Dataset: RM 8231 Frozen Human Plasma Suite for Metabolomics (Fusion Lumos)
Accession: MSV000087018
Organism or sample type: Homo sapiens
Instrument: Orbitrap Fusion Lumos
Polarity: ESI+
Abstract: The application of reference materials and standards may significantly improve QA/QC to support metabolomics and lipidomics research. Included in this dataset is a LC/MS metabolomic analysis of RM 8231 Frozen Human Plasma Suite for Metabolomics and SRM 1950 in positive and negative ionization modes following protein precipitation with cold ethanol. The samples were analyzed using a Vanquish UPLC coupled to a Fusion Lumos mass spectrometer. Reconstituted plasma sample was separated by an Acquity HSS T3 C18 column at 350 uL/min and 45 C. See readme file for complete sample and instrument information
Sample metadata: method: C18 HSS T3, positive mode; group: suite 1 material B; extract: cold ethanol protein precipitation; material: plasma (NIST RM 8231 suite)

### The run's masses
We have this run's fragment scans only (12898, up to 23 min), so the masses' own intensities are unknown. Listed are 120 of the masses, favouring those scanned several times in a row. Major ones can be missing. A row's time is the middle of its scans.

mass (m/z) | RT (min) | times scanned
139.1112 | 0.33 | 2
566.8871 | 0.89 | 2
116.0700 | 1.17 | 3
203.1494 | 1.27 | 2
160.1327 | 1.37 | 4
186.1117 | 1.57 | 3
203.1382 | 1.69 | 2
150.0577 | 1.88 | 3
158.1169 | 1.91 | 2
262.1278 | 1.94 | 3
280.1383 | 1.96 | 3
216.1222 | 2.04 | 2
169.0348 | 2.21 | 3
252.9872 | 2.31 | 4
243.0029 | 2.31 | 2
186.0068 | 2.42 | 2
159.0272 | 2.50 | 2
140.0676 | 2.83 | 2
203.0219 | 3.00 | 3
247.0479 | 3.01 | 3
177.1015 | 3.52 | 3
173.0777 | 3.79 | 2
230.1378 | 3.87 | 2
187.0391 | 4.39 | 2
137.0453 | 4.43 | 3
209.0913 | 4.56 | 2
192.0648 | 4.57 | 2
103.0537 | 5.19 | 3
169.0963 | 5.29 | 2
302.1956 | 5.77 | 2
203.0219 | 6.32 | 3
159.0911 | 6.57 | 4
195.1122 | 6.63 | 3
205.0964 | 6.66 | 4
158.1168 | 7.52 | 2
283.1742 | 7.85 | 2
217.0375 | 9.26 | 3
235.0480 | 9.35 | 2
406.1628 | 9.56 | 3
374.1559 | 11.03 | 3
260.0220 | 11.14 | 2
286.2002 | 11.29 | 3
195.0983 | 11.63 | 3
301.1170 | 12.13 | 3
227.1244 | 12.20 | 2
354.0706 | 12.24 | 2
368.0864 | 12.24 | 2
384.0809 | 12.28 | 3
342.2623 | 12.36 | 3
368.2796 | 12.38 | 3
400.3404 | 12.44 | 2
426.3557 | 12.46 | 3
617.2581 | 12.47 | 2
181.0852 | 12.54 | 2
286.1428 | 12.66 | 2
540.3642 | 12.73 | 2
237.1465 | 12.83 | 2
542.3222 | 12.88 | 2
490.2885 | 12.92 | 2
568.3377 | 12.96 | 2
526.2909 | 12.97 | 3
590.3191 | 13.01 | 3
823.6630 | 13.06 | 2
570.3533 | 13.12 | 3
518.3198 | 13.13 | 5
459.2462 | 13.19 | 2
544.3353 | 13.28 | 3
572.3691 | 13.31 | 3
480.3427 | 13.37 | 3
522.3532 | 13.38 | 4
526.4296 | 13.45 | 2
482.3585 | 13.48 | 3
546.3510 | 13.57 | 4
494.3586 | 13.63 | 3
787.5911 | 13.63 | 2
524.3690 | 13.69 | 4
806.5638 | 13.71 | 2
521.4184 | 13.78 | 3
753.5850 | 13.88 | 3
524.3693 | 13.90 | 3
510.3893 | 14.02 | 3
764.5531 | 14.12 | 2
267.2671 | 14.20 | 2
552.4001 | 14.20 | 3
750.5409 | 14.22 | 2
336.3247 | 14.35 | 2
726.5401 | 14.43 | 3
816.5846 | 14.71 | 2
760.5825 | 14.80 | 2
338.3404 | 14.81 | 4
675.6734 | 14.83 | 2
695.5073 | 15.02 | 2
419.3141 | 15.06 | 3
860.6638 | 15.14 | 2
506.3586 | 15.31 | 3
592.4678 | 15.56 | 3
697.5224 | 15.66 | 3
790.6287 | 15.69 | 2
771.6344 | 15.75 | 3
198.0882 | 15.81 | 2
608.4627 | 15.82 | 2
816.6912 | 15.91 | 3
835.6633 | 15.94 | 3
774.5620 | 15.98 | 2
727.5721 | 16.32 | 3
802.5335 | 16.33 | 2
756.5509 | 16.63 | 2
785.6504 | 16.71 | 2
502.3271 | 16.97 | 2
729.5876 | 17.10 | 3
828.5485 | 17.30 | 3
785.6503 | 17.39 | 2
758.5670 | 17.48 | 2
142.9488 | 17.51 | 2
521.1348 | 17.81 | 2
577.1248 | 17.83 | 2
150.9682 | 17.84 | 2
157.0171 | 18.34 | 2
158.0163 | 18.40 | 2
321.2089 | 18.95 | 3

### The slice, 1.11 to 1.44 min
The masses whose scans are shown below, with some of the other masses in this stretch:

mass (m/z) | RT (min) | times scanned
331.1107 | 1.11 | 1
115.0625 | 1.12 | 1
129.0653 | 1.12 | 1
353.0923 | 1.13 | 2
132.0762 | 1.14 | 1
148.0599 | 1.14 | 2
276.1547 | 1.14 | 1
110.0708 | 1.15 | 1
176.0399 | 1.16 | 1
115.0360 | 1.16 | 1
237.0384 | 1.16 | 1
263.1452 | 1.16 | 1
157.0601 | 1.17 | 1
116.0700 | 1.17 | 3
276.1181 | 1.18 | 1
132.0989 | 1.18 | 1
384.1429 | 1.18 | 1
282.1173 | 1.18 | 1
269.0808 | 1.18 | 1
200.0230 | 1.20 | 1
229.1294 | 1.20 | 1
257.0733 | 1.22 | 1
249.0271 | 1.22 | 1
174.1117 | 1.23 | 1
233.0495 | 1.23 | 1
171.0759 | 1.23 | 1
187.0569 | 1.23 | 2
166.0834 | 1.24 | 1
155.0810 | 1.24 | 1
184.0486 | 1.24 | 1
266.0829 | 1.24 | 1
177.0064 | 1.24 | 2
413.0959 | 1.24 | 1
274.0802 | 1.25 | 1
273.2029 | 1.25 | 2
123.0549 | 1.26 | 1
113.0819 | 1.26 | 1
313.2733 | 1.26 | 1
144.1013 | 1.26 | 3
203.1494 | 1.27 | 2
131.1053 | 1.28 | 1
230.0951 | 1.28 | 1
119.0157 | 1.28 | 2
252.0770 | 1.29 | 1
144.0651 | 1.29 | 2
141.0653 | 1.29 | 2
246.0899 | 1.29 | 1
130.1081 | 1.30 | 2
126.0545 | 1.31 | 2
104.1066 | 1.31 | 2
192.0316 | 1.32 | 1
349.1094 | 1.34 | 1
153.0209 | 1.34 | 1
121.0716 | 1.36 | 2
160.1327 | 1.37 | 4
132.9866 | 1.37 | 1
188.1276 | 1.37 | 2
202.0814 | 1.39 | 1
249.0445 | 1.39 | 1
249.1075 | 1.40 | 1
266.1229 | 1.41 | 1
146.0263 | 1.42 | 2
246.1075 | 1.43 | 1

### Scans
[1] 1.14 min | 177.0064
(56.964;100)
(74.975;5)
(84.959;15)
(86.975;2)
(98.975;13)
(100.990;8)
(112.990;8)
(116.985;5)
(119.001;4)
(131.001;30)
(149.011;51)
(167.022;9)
Likely metal adduct ion. Estimated probability 0.73.

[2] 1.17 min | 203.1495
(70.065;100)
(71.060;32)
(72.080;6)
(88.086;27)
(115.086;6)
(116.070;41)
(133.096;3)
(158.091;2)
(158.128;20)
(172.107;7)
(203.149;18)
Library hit: Symmetric dimethylarginine; C8H18N4O2; [M+H]+; CN=C(NC)NCCCC(N)C(=O)O. The isomer N,N-dimethylarginine (CN(C)C(=N)NCCCC(N)C(=O)O) fits about as well. Class: Organic acids and derivatives / Carboxylic acids and derivatives.
Fragment ions: 203.149 = C8H19N4O2+ (precursor); 172.107 = C7H14N3O2+ loss of CH5N; 158.128 = C7H16N3O+ loss of CH3NO; 133.096 = C5H13N2O2+ loss of C3H6N2; 116.070 = C5H10NO2+ loss of C3H9N3; 115.086 = C5H11N2O+ loss of C3H8N2O; 88.086 = C3H10N3+; 72.080 = C4H10N+; 71.060 = C3H7N2+; 70.065 = C4H8N+

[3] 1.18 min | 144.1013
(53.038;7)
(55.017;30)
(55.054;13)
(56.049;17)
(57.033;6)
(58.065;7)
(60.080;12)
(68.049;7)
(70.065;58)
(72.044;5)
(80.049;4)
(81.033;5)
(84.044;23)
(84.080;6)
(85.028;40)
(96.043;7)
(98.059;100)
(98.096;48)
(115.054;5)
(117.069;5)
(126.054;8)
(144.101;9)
Composition C7H14NO2+; not identified further. Estimated probability 0.99.
Fragment ions: 144.101 = C7H14NO2+ (precursor); 98.096 = C6H12N+ loss of CH2O2; 98.059 = C5H8NO+ loss of C2H6O; 96.043 = C5H6NO+; 85.028 = C4H5O2+ loss of C3H9N; 84.080 = C5H10N+ loss of C2H4O2; 84.044 = C4H6NO+ loss of C3H8O; 81.033 = C5H5O+; 80.049 = C5H6N+; 72.044 = C3H6NO+ loss of C4H8O; 70.065 = C4H8N+ loss of C3H6O2; 68.049 = C4H6N+ loss of C3H8O2; 60.080 = C3H10N+ loss of C4H4O2; 58.065 = C3H8N+ loss of C4H6O2; 57.033 = C3H5O+ loss of C4H9NO; 56.049 = C3H6N+ loss of C4H8O2; 55.054 = C4H7+ loss of C3H7NO2; 55.017 = C3H3O+ loss of C4H11NO; 53.038 = C4H5+ loss of C3H9NO2

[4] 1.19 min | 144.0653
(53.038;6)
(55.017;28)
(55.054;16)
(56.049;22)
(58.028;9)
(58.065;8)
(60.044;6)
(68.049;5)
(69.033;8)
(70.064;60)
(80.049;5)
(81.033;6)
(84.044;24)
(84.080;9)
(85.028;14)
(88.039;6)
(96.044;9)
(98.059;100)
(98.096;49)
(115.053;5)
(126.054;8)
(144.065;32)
Composition C6H10NO3+; not identified further. Estimated probability 0.95.
Fragment ions: 144.065 = C6H10NO3+ (precursor); 126.054 = C6H8NO2+ loss of H2O; 98.059 = C5H8NO+ loss of CH2O2; 96.044 = C5H6NO+ loss of CH4O2; 88.039 = C3H6NO2+ loss of C3H4O; 85.028 = C4H5O2+ loss of C2H5NO; 84.044 = C4H6NO+ loss of C2H4O2; 81.033 = C5H5O+ loss of CH5NO2; 80.049 = C5H6N+ loss of CH2O2 + H2O; 70.064 = C4H8N+ loss of C2H2O3; 69.033 = C4H5O+ loss of C2H5NO2; 68.049 = C4H6N+ loss of C2H4O3; 60.044 = C2H6NO+ loss of C4H4O2; 58.065 = C3H8N+ loss of C3H2O3; 58.028 = C2H4NO+ loss of C4H6O2; 56.049 = C3H6N+ loss of C3H4O3; 55.054 = C4H7+ loss of C2H3NO3; 55.017 = C3H3O+ loss of C3H7NO2; 53.038 = C4H5+ loss of C2H5NO3

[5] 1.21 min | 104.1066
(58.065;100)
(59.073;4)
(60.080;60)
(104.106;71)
Composition C5H14NO+; not identified further. Estimated probability 1.00. Class: Organonitrogen compounds.
Fragment ions: 104.106 = C5H14NO+ (precursor); 60.080 = C3H10N+ loss of C2H4O; 58.065 = C3H8N+ loss of C2H6O

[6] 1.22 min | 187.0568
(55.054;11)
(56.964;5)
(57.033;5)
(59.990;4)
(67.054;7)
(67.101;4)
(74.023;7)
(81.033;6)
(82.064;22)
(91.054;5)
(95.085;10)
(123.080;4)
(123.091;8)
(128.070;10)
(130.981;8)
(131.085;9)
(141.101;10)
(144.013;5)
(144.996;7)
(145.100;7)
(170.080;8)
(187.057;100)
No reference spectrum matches. Formula: undetermined. By mass alone: 82.064 C5H8N+, 57.033 C3H5O+, 55.054 C4H7+.

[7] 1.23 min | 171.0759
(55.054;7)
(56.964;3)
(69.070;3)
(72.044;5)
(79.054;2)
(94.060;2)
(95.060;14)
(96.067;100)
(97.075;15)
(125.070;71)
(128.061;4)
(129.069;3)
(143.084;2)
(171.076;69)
Tentatively 1-methyl-5-imidazolelactic acid, Cn1cncc1CC(O)C(=O)O (C7H10N2O3, [M+H]+). Estimated probability 0.63. Class: Azoles.
Candidates for C7H10N2O3 [M+H]+, with the chance of each: 1-methyl-5-imidazolelactic acid, Cn1cncc1CC(O)C(=O)O, p=63%; 2-hydroxy-3-(1-methylimidazol-4-yl)propanoic acid, Cn1cnc(CC(O)C(=O)O)c1, p=7%; other, p=30%
Fragment ions: 171.076 = C7H11N2O3+ (precursor); 125.070 = C6H9N2O+ loss of CH2O2; 97.075 = C5H9N2+ loss of C2H2O3; 95.060 = C5H7N2+ loss of C2H4O3; 72.044 = C3H6NO+ loss of C4H5NO2; 55.054 = C4H7+

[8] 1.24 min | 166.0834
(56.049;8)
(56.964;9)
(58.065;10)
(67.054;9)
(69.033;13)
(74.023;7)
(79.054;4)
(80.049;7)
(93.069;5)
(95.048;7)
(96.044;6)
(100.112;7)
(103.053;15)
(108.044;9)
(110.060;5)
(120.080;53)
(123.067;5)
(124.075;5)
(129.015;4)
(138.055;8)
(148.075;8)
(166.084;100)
Composition C7H13NNaO2+; not identified further. Another ion of the same compound would help confirm this.

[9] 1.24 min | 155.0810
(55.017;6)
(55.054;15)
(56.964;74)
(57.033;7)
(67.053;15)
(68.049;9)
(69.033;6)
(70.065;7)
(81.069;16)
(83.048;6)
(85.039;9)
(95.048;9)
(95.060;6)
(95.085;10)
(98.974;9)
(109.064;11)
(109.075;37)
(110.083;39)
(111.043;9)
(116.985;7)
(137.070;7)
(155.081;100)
Ion C7H11N2O2+, likely [M+H]+ of C7H10N2O2; structure open. Estimated probability 0.85.
Fragment ions: 155.081 = C7H11N2O2+ (precursor); 137.070 = C7H9N2O+ loss of H2O; 111.043 = C6H7O2+ loss of CH4N2; 109.075 = C6H9N2+ loss of CH2O2; 95.060 = C5H7N2+ loss of C2H4O2; 95.048 = C6H7O+ loss of CH4N2O; 85.039 = C3H5N2O+ loss of C4H6O; 83.048 = C5H7O+ loss of C2H4N2O; 81.069 = C6H9+ loss of CH2N2O2; 70.065 = C4H8N+ loss of C3H3NO2; 69.033 = C4H5O+ loss of C3H6N2O; 68.049 = C4H6N+ loss of C3H5NO2; 67.053 = C5H7+ loss of C2H4N2O2; 57.033 = C3H5O+ loss of C4H6N2O; 55.054 = C4H7+; 55.017 = C3H3O+

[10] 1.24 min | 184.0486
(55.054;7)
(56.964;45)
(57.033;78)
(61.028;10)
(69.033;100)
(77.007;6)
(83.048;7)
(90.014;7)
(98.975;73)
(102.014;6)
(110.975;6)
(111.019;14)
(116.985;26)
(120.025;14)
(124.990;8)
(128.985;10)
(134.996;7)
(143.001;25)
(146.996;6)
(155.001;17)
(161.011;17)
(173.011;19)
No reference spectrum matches. Formula: undetermined. By mass alone: 61.028 C2H5O2+.

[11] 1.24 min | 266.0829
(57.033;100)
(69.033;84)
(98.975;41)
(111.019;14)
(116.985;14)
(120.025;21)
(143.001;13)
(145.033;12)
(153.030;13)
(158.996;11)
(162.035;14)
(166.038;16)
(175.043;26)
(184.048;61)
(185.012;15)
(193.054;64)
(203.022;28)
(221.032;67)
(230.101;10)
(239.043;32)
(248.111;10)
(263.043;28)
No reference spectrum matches. Formula: undetermined. Neutral losses: C6H10O4 to 120.025. By mass alone: 69.033 C4H5O+, 57.033 C3H5O+.

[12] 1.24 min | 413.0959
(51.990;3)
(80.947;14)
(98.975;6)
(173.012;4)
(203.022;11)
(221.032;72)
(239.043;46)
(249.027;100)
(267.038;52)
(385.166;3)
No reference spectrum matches. Tentative formulas, best first: C11H27O12P2+ 0.34; C12H21N4O10S+ 0.12. Neutral losses: C6H10O4 to 267.038.

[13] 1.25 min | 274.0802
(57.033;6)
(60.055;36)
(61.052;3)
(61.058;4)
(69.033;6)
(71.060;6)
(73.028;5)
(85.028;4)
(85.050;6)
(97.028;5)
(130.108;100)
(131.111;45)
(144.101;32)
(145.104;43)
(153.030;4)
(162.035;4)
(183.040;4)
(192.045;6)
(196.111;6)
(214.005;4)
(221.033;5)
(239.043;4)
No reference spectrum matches. Formula: undetermined. By mass alone: 71.060 C3H7N2+, 69.033 C4H5O+, 57.033 C3H5O+.

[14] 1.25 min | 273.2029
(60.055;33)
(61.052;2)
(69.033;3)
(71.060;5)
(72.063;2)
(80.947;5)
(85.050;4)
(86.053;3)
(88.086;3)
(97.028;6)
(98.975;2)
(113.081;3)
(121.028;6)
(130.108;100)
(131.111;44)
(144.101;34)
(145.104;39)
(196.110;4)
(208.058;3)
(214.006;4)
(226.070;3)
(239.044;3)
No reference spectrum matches. Formula: undetermined.

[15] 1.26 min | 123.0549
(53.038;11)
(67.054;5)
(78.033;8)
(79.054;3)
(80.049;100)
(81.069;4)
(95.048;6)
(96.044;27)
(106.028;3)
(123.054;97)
Level 2: Nicotinamide | C6H6N2O | [M+H]+ | NC(=O)c1cccnc1. (Organoheterocyclic compounds > Pyridines and derivatives).
Fragment ions: 123.054 = C6H7N2O+ (precursor); 106.028 = C6H4NO+ loss of NH3; 96.044 = C5H6NO+ loss of HCN; 80.049 = C5H6N+ loss of HNCO; 78.033 = C5H4N+ loss of CH3NO; 53.038 = C4H5+ loss of C2H2N2O

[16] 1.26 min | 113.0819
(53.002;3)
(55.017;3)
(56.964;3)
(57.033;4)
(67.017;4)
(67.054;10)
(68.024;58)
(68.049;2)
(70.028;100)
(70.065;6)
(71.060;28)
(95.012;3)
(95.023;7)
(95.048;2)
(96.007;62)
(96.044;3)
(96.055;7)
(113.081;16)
Ion C4H9N4+, likely [M+H]+ of C4H8N4; structure open.

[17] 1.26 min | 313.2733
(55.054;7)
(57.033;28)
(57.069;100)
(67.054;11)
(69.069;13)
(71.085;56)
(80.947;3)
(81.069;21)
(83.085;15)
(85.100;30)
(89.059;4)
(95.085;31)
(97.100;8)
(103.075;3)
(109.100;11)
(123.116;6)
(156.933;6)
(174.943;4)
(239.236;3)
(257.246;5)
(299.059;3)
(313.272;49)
Lipid MG 16:0 (C19H38O4, [M+H-H2O]+); chains and positions are not fixed. Estimated probability 0.92.
Fragment ions: 313.272 = C19H37O3+ (precursor); 257.246 = C16H33O2+ loss of C3H4O; 123.116 = C9H15+; 109.100 = C8H13+; 97.100 = C7H13+; 95.085 = C7H11+; 85.100 = C6H13+; 83.085 = C6H11+; 81.069 = C6H9+; 71.085 = C5H11+; 69.069 = C5H9+; 67.054 = C5H7+; 57.069 = C4H9+; 57.033 = C3H5O+; 55.054 = C4H7+

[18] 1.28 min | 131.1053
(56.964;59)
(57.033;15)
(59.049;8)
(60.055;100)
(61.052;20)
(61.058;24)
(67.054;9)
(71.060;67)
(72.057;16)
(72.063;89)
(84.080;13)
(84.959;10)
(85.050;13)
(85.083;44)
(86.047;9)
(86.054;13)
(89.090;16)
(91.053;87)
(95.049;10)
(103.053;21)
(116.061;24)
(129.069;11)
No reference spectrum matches. Formula: undetermined. By mass alone: 84.080 C5H10N+, 71.060 C3H7N2+, 59.049 C3H7O+, 57.033 C3H5O+.

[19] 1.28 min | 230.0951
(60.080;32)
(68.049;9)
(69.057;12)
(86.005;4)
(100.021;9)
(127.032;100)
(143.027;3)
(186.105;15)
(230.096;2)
[M+H]+ of Ergothioneine (C9H15N3O2S); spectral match. C[N+](C)(C)C(Cc1cnc([S-])[nH]1)C(=O)O. Compound class: Organic acids and derivatives > Carboxylic acids and derivatives.
Fragment ions: 230.096 = C9H16N3O2S+ (precursor); 186.105 = C8H16N3S+ loss of CO2; 143.027 = C5H7N2OS+ loss of C4H9NO; 127.032 = C5H7N2S+; 100.021 = C4H6NS+; 86.005 = C3H4NS+; 68.049 = C4H6N+; 60.080 = C3H10N+ protonated trimethylamine

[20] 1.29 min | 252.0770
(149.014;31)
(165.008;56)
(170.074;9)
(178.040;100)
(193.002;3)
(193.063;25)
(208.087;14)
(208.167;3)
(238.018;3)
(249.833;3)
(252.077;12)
Comes out with scan 19, and together they fit one molecule, C9H15N3O2S, as [M+H]+ there and [M+Na]+ here. Tentatively Ergothioneine, C[N+](C)(C)C(Cc1cnc([S-])[nH]1)C(=O)O (C9H15N3O2S, [M+Na]+). Estimated probability 0.51. Class: Carboxylic acids and derivatives.
Candidates for C9H15N3O2S [M+Na]+, with the chance of each: Ergothioneine, C[N+](C)(C)C(Cc1cnc([S-])[nH]1)C(=O)O, p=51%; other, p=49%
Fragment ions: 252.077 = C9H15N3NaO2S+ (precursor); 208.087 = C8H15N3NaS+ loss of CO2; 178.040 = C6H9N3NaS+ loss of C3H6O2; 170.074 = C7H12N3S+ loss of C2H3NaO2; 165.008 = C5H6N2NaOS+ loss of C4H9NO; 149.014 = C5H6N2NaS+

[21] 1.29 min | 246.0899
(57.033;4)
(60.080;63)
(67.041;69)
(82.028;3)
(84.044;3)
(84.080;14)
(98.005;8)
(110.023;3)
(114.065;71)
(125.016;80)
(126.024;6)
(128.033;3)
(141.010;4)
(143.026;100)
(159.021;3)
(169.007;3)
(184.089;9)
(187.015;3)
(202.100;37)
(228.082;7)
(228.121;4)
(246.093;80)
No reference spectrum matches. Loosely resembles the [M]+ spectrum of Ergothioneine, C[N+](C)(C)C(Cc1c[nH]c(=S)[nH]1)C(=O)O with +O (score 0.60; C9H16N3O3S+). Tentative formulas, best first: C9H16N3O3S+ 0.73. If right, neutral C9H15N3O3S, [M+H]+. Under C9H16N3O3S+: assigned ions: 202.100 C8H16N3OS+, 184.089 C8H14N3S+, 143.026 C5H7N2OS+, 141.010 C5H5N2OS+, 125.016 C5H5N2S+, 114.065 C4H8N3O+, 98.005 C4H4NS+, 84.080 C5H10N+, 60.080 C3H10N+. Neutral losses: CO2 to 202.100.

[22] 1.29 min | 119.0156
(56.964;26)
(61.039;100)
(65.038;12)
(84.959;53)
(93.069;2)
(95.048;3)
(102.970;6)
Ion formula probably C4H7O2S+. Another ion of the same compound would help confirm this. Some main peaks are unassigned, so the spectrum may be mixed.

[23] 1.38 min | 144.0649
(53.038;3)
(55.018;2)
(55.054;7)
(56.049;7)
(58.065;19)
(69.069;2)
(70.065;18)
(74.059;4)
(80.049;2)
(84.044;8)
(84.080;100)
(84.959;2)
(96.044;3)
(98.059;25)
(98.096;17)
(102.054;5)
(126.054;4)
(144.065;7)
Composition C6H10NO3+; not identified further. Estimated probability 0.95.
Fragment ions: 144.065 = C6H10NO3+ (precursor); 102.054 = C4H8NO2+ loss of C2H2O; 98.059 = C5H8NO+ loss of CH2O2; 84.044 = C4H6NO+ loss of C2H4O2; 70.065 = C4H8N+ loss of C2H2O3; 58.065 = C3H8N+ loss of C3H2O3; 56.049 = C3H6N+ loss of C3H4O3; 55.054 = C4H7+ loss of C2H3NO3

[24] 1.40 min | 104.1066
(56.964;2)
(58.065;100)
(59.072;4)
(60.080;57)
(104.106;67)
Tentatively Choline, C[N+](C)(C)CCO or a related isomer (C5H14NO, [M]+). Estimated probability 0.62. Class: Organonitrogen compounds.
Candidates for C5H14NO [M]+, with the chance of each: Choline, C[N+](C)(C)CCO, p=46%; other, p=54%
Fragment ions: 104.106 = C5H14NO+ (precursor); 60.080 = C3H10N+ loss of C2H4O; 58.065 = C3H8N+ loss of C2H6O

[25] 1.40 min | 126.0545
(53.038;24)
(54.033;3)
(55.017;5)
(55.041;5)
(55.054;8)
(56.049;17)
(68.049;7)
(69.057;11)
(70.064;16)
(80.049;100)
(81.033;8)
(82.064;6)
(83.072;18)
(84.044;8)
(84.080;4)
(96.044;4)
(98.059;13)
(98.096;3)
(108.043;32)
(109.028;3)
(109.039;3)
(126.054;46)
Ion C6H8NO2+, likely [M+H]+ of C6H7NO2; structure open. Estimated probability 0.77.
Candidates for C6H7NO2 [M+H]+, with the chance of each: 4-Aminocatechol, Nc1ccc(O)c(O)c1, p=12%; 4-iminocyclohexa-1,5-diene-1,3-diol, N=C1C=CC(O)=CC1O, p=4%; 3-aminobenzene-1,2-diol, Nc1cccc(O)c1O, p=3%; other, p=81%
Fragment ions: 126.054 = C6H8NO2+ (precursor); 108.043 = C6H6NO+ loss of H2O; 98.059 = C5H8NO+ loss of CO; 96.044 = C5H6NO+ loss of CH2O; 84.044 = C4H6NO+ loss of C2H2O; 82.064 = C5H8N+ loss of CO2; 81.033 = C5H5O+ loss of CH3NO; 80.049 = C5H6N+ loss of CH2O2; 70.064 = C4H8N+ loss of C2O2; 68.049 = C4H6N+ loss of C2H2O2; 56.049 = C3H6N+ loss of C3H2O2; 55.054 = C4H7+ loss of C2HNO2; 55.017 = C3H3O+ loss of C3H5NO; 53.038 = C4H5+ loss of C2H3NO2

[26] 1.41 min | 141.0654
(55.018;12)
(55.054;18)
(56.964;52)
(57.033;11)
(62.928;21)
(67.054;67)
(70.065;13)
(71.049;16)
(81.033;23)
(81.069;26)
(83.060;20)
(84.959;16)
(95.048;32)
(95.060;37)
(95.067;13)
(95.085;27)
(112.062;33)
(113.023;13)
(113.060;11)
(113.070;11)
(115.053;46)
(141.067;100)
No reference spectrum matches. Formula: undetermined. Neutral losses: CO to 113.070, CH2O2 to 95.060. By mass alone: 113.070 C5H9N2O+, 95.060 C5H7N2+, 95.048 C6H7O+, 83.060 C4H7N2+, 81.033 C5H5O+, 71.049 C4H7O+, 70.065 C4H8N+, 67.054 C5H7+, 57.033 C3H5O+, 55.054 C4H7+, 55.018 C3H3O+.

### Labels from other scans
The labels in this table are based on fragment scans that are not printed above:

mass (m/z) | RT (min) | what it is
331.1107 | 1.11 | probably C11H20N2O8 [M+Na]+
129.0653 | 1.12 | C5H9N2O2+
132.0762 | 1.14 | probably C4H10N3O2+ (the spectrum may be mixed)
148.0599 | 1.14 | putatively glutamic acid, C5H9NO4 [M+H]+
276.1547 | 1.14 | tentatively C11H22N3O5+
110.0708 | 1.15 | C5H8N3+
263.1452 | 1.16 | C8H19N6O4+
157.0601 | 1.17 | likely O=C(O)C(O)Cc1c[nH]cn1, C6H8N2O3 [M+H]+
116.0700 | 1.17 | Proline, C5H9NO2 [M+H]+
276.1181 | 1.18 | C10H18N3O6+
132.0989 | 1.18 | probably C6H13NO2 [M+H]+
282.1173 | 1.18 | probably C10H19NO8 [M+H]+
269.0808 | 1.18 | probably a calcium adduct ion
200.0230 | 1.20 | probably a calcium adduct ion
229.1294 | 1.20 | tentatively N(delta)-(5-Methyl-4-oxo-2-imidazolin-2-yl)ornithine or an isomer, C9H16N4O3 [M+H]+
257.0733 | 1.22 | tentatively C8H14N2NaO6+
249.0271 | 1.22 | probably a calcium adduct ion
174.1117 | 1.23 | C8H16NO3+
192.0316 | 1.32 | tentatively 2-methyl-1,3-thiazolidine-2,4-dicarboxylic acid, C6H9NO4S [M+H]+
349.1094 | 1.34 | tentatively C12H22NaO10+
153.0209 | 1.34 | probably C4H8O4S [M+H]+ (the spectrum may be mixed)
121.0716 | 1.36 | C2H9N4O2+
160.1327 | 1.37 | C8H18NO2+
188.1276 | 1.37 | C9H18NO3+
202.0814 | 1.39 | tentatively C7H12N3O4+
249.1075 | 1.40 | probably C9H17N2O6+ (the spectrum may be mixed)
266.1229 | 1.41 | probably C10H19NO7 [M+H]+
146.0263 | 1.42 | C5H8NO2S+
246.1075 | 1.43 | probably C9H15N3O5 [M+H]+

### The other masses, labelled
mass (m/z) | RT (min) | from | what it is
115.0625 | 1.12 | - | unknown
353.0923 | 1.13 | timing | probably [M+2Na-H]+ of the molecule that gives 331.1107 (C11H20N2O8)
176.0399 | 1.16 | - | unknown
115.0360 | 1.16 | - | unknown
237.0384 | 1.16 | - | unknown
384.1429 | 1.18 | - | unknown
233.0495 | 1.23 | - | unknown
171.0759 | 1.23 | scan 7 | tentatively 1-methyl-5-imidazolelactic acid, C7H10N2O3 [M+H]+
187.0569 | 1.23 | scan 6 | unknown
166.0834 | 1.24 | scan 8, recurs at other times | probably C7H13NNaO2+ (perhaps background, or a peak's tail)
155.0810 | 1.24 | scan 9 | probably C7H10N2O2 [M+H]+
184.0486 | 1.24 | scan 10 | unknown
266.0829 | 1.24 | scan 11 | unknown
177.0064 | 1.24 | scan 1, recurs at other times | probably a metal adduct ion (perhaps background, or a peak's tail)
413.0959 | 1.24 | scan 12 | unknown
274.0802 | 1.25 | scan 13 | unknown
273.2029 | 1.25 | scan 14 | unknown
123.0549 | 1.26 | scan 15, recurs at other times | putatively Nicotinamide, C6H6N2O [M+H]+ (perhaps background, or a peak's tail)
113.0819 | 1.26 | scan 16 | probably C4H8N4 [M+H]+
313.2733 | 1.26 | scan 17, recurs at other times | MG 16:0, C19H38O4 [M+H-H2O]+ (perhaps background, or a peak's tail)
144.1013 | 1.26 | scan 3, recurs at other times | C7H14NO2+ (perhaps background, or a peak's tail)
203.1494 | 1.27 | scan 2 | putatively Symmetric dimethylarginine or an isomer, C8H18N4O2 [M+H]+
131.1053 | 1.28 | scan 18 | unknown
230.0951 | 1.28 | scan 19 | putatively Ergothioneine, C9H15N3O2S [M+H]+
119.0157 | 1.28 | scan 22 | tentatively C4H7O2S+ (the spectrum may be mixed)
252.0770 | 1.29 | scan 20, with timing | probably [M+Na]+ of the molecule that gives 230.0951 (putatively Ergothioneine)
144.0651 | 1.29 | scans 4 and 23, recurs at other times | C6H10NO3+ (perhaps background, or a peak's tail)
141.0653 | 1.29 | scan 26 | unknown
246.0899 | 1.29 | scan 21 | unknown
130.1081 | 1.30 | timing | probably [M+NH4]+ of the molecule that gives 113.0819 (C4H8N4)
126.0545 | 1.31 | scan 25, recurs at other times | probably C6H7NO2 [M+H]+ (perhaps background, or a peak's tail)
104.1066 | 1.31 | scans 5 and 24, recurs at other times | tentatively Choline or an isomer, C5H14NO [M]+ (perhaps background, or a peak's tail)
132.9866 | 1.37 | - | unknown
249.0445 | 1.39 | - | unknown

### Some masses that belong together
- At 1.11 min, 2 masses probably come from one molecule, C11H20N2O8: 331.1107 [M+Na]+ and 353.0923 [M+2Na-H]+.
- At 1.26 min, 2 masses probably come from one molecule, C4H8N4: 113.0819 [M+H]+ and 130.1081 [M+NH4]+.
- At 1.28 min, 2 masses probably come from one molecule, putatively Ergothioneine (C9H15N3O2S): 230.0951 [M+H]+ and 252.0770 [M+Na]+.